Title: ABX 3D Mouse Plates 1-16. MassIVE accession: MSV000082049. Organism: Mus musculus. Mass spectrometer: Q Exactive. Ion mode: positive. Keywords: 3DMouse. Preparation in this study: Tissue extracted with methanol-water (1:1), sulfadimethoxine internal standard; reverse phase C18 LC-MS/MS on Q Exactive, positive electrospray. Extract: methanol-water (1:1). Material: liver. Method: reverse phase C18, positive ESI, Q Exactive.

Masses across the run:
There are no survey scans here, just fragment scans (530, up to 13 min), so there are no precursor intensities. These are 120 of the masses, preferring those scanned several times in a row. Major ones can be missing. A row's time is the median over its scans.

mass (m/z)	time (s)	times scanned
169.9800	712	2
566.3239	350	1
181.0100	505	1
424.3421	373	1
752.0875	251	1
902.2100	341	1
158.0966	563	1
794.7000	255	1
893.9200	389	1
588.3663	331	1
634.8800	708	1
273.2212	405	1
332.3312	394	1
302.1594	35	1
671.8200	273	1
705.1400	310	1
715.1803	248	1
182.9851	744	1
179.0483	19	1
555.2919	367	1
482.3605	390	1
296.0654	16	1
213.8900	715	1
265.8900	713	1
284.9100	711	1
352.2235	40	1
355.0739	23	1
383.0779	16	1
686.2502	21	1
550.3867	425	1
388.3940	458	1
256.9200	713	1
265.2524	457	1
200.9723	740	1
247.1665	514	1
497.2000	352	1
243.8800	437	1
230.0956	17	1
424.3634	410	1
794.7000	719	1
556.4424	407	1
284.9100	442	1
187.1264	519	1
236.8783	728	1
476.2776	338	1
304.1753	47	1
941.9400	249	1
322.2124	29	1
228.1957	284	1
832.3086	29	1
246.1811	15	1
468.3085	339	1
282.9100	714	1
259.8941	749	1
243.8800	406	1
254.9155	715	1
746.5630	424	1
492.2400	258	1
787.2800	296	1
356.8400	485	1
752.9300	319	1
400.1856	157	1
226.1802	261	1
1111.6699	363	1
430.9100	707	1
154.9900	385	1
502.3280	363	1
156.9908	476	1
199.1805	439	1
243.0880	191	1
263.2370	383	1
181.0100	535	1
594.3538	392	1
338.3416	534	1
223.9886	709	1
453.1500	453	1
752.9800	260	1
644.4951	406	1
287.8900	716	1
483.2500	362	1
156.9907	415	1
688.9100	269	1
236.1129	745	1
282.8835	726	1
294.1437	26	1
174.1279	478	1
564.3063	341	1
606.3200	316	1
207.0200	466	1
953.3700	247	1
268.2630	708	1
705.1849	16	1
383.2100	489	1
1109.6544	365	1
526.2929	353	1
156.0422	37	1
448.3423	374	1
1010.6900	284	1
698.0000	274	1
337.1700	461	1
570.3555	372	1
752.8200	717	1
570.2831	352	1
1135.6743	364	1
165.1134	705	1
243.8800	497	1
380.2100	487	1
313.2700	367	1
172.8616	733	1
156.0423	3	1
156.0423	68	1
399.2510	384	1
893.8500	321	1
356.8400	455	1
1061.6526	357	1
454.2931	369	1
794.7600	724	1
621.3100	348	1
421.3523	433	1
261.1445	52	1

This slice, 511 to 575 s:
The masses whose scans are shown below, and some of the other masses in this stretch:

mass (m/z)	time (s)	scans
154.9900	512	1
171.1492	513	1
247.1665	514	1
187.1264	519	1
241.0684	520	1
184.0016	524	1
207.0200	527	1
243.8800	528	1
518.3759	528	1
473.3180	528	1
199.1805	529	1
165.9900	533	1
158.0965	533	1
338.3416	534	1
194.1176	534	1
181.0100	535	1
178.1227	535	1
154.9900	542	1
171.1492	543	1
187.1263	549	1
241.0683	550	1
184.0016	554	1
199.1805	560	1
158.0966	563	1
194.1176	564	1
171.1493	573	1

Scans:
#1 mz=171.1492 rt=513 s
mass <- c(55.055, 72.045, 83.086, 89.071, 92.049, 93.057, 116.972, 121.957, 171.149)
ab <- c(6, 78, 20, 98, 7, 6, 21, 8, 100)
[M+H]+ of C9H18N2O; best candidate, uncertain: 3-Cyclohexyl-1,1-dimethylurea, CN(C)C(=O)NC1CCCCC1.
Fragment ions:
171.149 C9H19N2O+ (precursor)
92.049 C6H6N+
89.071 C3H9N2O+ (loss of C6H10)
83.086 C6H11+ (loss of C3H8N2O)
72.045 C3H6NO+ (loss of C6H13N)
55.055 C4H7+
Candidates for C9H18N2O [M+H]+, with the chance of each:
3-Cyclohexyl-1,1-dimethylurea, CN(C)C(=O)NC1CCCCC1 (0.58)
other (0.42)

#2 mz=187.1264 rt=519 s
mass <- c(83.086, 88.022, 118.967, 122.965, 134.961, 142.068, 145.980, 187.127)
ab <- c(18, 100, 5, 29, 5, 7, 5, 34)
[M+H]+ of C9H18N2S; best candidate, uncertain: 3-cyclohexyl-1,1-dimethylthiourea, CN(C)C(=S)NC1CCCCC1.
Fragment ions:
187.127 C9H19N2S+ (precursor)
142.068 C7H12NS+ (loss of C2H7N)
88.022 C3H6NS+ (loss of C6H13N)
83.086 C6H11+
Candidates for C9H18N2S [M+H]+, with the chance of each:
3-cyclohexyl-1,1-dimethylthiourea, CN(C)C(=S)NC1CCCCC1 (0.61)
other (0.39)

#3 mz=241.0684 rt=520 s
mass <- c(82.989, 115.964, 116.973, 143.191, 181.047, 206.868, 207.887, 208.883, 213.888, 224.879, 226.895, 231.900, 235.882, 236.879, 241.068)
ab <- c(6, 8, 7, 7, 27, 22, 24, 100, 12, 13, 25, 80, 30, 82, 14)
Likely inorganic or metal-containing ion.

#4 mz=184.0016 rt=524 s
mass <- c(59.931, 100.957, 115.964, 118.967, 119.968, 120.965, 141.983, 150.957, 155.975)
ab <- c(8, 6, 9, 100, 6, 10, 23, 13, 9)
Likely inorganic or metal-containing ion.

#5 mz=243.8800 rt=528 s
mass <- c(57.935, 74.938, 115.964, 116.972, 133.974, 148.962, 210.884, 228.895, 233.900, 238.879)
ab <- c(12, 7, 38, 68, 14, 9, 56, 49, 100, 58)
Likely inorganic or metal-containing ion.

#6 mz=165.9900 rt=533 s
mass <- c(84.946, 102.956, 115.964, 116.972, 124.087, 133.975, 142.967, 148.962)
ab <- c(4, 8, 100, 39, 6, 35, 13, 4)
Likely inorganic or metal-containing ion.

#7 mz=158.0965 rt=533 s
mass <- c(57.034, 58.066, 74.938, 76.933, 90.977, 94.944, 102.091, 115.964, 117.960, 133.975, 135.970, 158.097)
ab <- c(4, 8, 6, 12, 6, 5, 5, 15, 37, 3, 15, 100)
Likely inorganic or metal-containing ion.

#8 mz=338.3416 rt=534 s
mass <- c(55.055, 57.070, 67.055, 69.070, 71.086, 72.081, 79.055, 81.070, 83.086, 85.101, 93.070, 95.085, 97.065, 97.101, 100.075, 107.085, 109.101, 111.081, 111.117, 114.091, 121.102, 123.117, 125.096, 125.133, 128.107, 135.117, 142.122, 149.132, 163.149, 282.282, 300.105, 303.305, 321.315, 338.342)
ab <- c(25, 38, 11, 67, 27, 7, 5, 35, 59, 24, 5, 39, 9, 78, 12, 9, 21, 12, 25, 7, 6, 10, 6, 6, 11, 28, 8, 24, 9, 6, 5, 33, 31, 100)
C22H44NO+; most likely C22H43NO as [M+H]+. No structure assigned. Likely class: Fatty Acyls.
Fragment ions:
338.342 C22H44NO+ (precursor)
321.315 C22H41O+ (loss of NH3)
303.305 C22H39+ (loss of H2O + NH3)
163.149 C12H19+
149.132 C11H17+
142.122 C8H16NO+
135.117 C10H15+
128.107 C7H14NO+
125.133 C9H17+
125.096 C8H13O+
123.117 C9H15+
121.102 C9H13+
114.091 C6H12NO+
111.117 C8H15+
111.081 C7H11O+
109.101 C8H13+
107.085 C8H11+
100.075 C5H10NO+
97.101 C7H13+
97.065 C6H9O+
95.085 C7H11+
93.070 C7H9+
85.101 C6H13+
83.086 C6H11+
81.070 C6H9+
79.055 C6H7+
72.081 C4H10N+
71.086 C5H11+
69.070 C5H9+
67.055 C5H7+
57.070 C4H9+
55.055 C4H7+

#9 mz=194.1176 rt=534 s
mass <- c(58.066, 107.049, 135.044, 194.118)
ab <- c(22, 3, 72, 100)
[M]+ of C11H16NO2; best candidate, uncertain: (4-carboxyphenyl)methyl-trimethylazanium, C[N+](C)(C)Cc1ccc(C(=O)O)cc1.
Fragment ions:
194.118 C11H16NO2+ (precursor)
135.044 C8H7O2+ (loss of C3H9N)
107.049 C7H7O+ (loss of C4H9NO)
58.066 C3H8N+
Candidates for C11H16NO2 [M]+, with the chance of each:
(4-carboxyphenyl)methyl-trimethylazanium, C[N+](C)(C)Cc1ccc(C(=O)O)cc1 (0.58)
(3-carboxyphenyl)methyl-trimethylazanium, C[N+](C)(C)Cc1cccc(C(=O)O)c1 (0.06)
other (0.36)

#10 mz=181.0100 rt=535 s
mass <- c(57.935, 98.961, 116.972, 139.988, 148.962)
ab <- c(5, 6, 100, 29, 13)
Likely inorganic or metal-containing ion.

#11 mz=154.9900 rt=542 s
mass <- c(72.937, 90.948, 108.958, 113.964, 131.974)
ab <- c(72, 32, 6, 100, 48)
Likely inorganic or metal-containing ion.

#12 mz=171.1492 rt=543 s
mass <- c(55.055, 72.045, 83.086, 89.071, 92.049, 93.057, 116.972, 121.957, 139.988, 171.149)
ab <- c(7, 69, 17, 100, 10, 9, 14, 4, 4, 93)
[M+H]+ of C9H18N2O; best candidate, uncertain: 3-Cyclohexyl-1,1-dimethylurea, CN(C)C(=O)NC1CCCCC1.
Fragment ions:
171.149 C9H19N2O+ (precursor)
92.049 C6H6N+
89.071 C3H9N2O+ (loss of C6H10)
83.086 C6H11+ (loss of C3H8N2O)
72.045 C3H6NO+ (loss of C6H13N)
55.055 C4H7+
Candidates for C9H18N2O [M+H]+, with the chance of each:
3-Cyclohexyl-1,1-dimethylurea, CN(C)C(=O)NC1CCCCC1 (0.58)
other (0.42)

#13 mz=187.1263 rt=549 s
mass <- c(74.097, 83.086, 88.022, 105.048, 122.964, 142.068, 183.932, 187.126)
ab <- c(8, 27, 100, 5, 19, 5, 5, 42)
[M+H]+ of C9H18N2S; best candidate, uncertain: 3-cyclohexyl-1,1-dimethylthiourea, CN(C)C(=S)NC1CCCCC1.
Fragment ions:
187.126 C9H19N2S+ (precursor)
142.068 C7H12NS+ (loss of C2H7N)
105.048 C3H9N2S+ (loss of C6H10)
88.022 C3H6NS+ (loss of C6H13N)
83.086 C6H11+
74.097 C4H12N+
Candidates for C9H18N2S [M+H]+, with the chance of each:
3-cyclohexyl-1,1-dimethylthiourea, CN(C)C(=S)NC1CCCCC1 (0.62)
other (0.38)

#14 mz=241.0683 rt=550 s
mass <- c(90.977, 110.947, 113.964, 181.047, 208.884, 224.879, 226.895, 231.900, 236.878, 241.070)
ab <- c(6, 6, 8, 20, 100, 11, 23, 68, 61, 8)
Ion formula C9H14NaO6+; adduct and structure open. Some main peaks are unassigned, so the spectrum may be mixed.

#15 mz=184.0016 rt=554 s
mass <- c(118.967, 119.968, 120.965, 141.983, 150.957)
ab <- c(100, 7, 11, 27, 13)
Likely inorganic or metal-containing ion.

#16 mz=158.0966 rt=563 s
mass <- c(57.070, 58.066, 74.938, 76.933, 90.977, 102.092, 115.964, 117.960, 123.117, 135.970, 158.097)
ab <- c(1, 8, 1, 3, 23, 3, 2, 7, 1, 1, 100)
Not annotated.

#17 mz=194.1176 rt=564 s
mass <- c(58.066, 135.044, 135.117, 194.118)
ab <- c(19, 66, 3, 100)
[M]+ of C11H16NO2; best candidate, uncertain: (4-carboxyphenyl)methyl-trimethylazanium, C[N+](C)(C)Cc1ccc(C(=O)O)cc1.
Fragment ions:
194.118 C11H16NO2+ (precursor)
135.117 C10H15+ (loss of CHNO2)
135.044 C8H7O2+ (loss of C3H9N)
58.066 C3H8N+
Candidates for C11H16NO2 [M]+, with the chance of each:
(4-carboxyphenyl)methyl-trimethylazanium, C[N+](C)(C)Cc1ccc(C(=O)O)cc1 (0.58)
(3-carboxyphenyl)methyl-trimethylazanium, C[N+](C)(C)Cc1cccc(C(=O)O)c1 (0.06)
other (0.36)

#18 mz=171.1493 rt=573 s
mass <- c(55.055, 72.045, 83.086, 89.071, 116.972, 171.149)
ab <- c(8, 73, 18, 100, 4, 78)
C9H19N2O+; most likely C9H18N2O as [M+H]+. No structure assigned.
Fragment ions:
171.149 C9H19N2O+ (precursor)
89.071 C3H9N2O+ (loss of C6H10)
83.086 C6H11+ (loss of C3H8N2O)
72.045 C3H6NO+ (loss of C6H13N)
55.055 C4H7+
Candidates for C9H18N2O [M+H]+, with the chance of each:
3-Cyclohexyl-1,1-dimethylurea, CN(C)C(=O)NC1CCCCC1 (0.28)
other (0.72)

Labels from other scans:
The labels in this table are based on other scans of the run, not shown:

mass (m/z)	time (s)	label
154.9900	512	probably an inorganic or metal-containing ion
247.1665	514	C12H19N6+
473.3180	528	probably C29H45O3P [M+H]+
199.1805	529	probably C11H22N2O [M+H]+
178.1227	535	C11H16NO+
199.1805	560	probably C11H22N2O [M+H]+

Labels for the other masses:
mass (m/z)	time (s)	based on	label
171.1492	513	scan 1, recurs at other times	tentatively 3-Cyclohexyl-1,1-dimethylurea, C9H18N2O [M+H]+ (perhaps background, or a peak's tail)
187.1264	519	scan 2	tentatively 3-cyclohexyl-1,1-dimethylthiourea, C9H18N2S [M+H]+
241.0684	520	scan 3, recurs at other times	probably an inorganic or metal-containing ion (perhaps background, or a peak's tail)
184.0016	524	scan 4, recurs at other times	probably an inorganic or metal-containing ion (perhaps background, or a peak's tail)
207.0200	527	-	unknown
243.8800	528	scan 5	probably an inorganic or metal-containing ion
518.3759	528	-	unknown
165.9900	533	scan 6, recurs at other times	probably an inorganic or metal-containing ion (perhaps background, or a peak's tail)
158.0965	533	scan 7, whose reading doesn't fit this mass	unknown
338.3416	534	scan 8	probably C22H43NO [M+H]+
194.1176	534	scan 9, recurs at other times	tentatively (4-carboxyphenyl)methyl-trimethylazanium, C11H16NO2 [M]+, usually a lab contaminant (perhaps background, or a peak's tail)
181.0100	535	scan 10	probably an inorganic or metal-containing ion
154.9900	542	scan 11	probably an inorganic or metal-containing ion
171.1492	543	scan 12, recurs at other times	tentatively 3-Cyclohexyl-1,1-dimethylurea, C9H18N2O [M+H]+ (perhaps background, or a peak's tail)
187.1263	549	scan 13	tentatively 3-cyclohexyl-1,1-dimethylthiourea, C9H18N2S [M+H]+
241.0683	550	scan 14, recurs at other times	probably C9H14NaO6+ (the spectrum may be mixed) (perhaps background, or a peak's tail)
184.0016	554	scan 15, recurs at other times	probably an inorganic or metal-containing ion (perhaps background, or a peak's tail)
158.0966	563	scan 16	unknown
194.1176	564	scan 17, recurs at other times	tentatively (4-carboxyphenyl)methyl-trimethylazanium, C11H16NO2 [M]+, usually a lab contaminant (perhaps background, or a peak's tail)
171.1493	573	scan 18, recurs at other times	probably C9H18N2O [M+H]+ (perhaps background, or a peak's tail)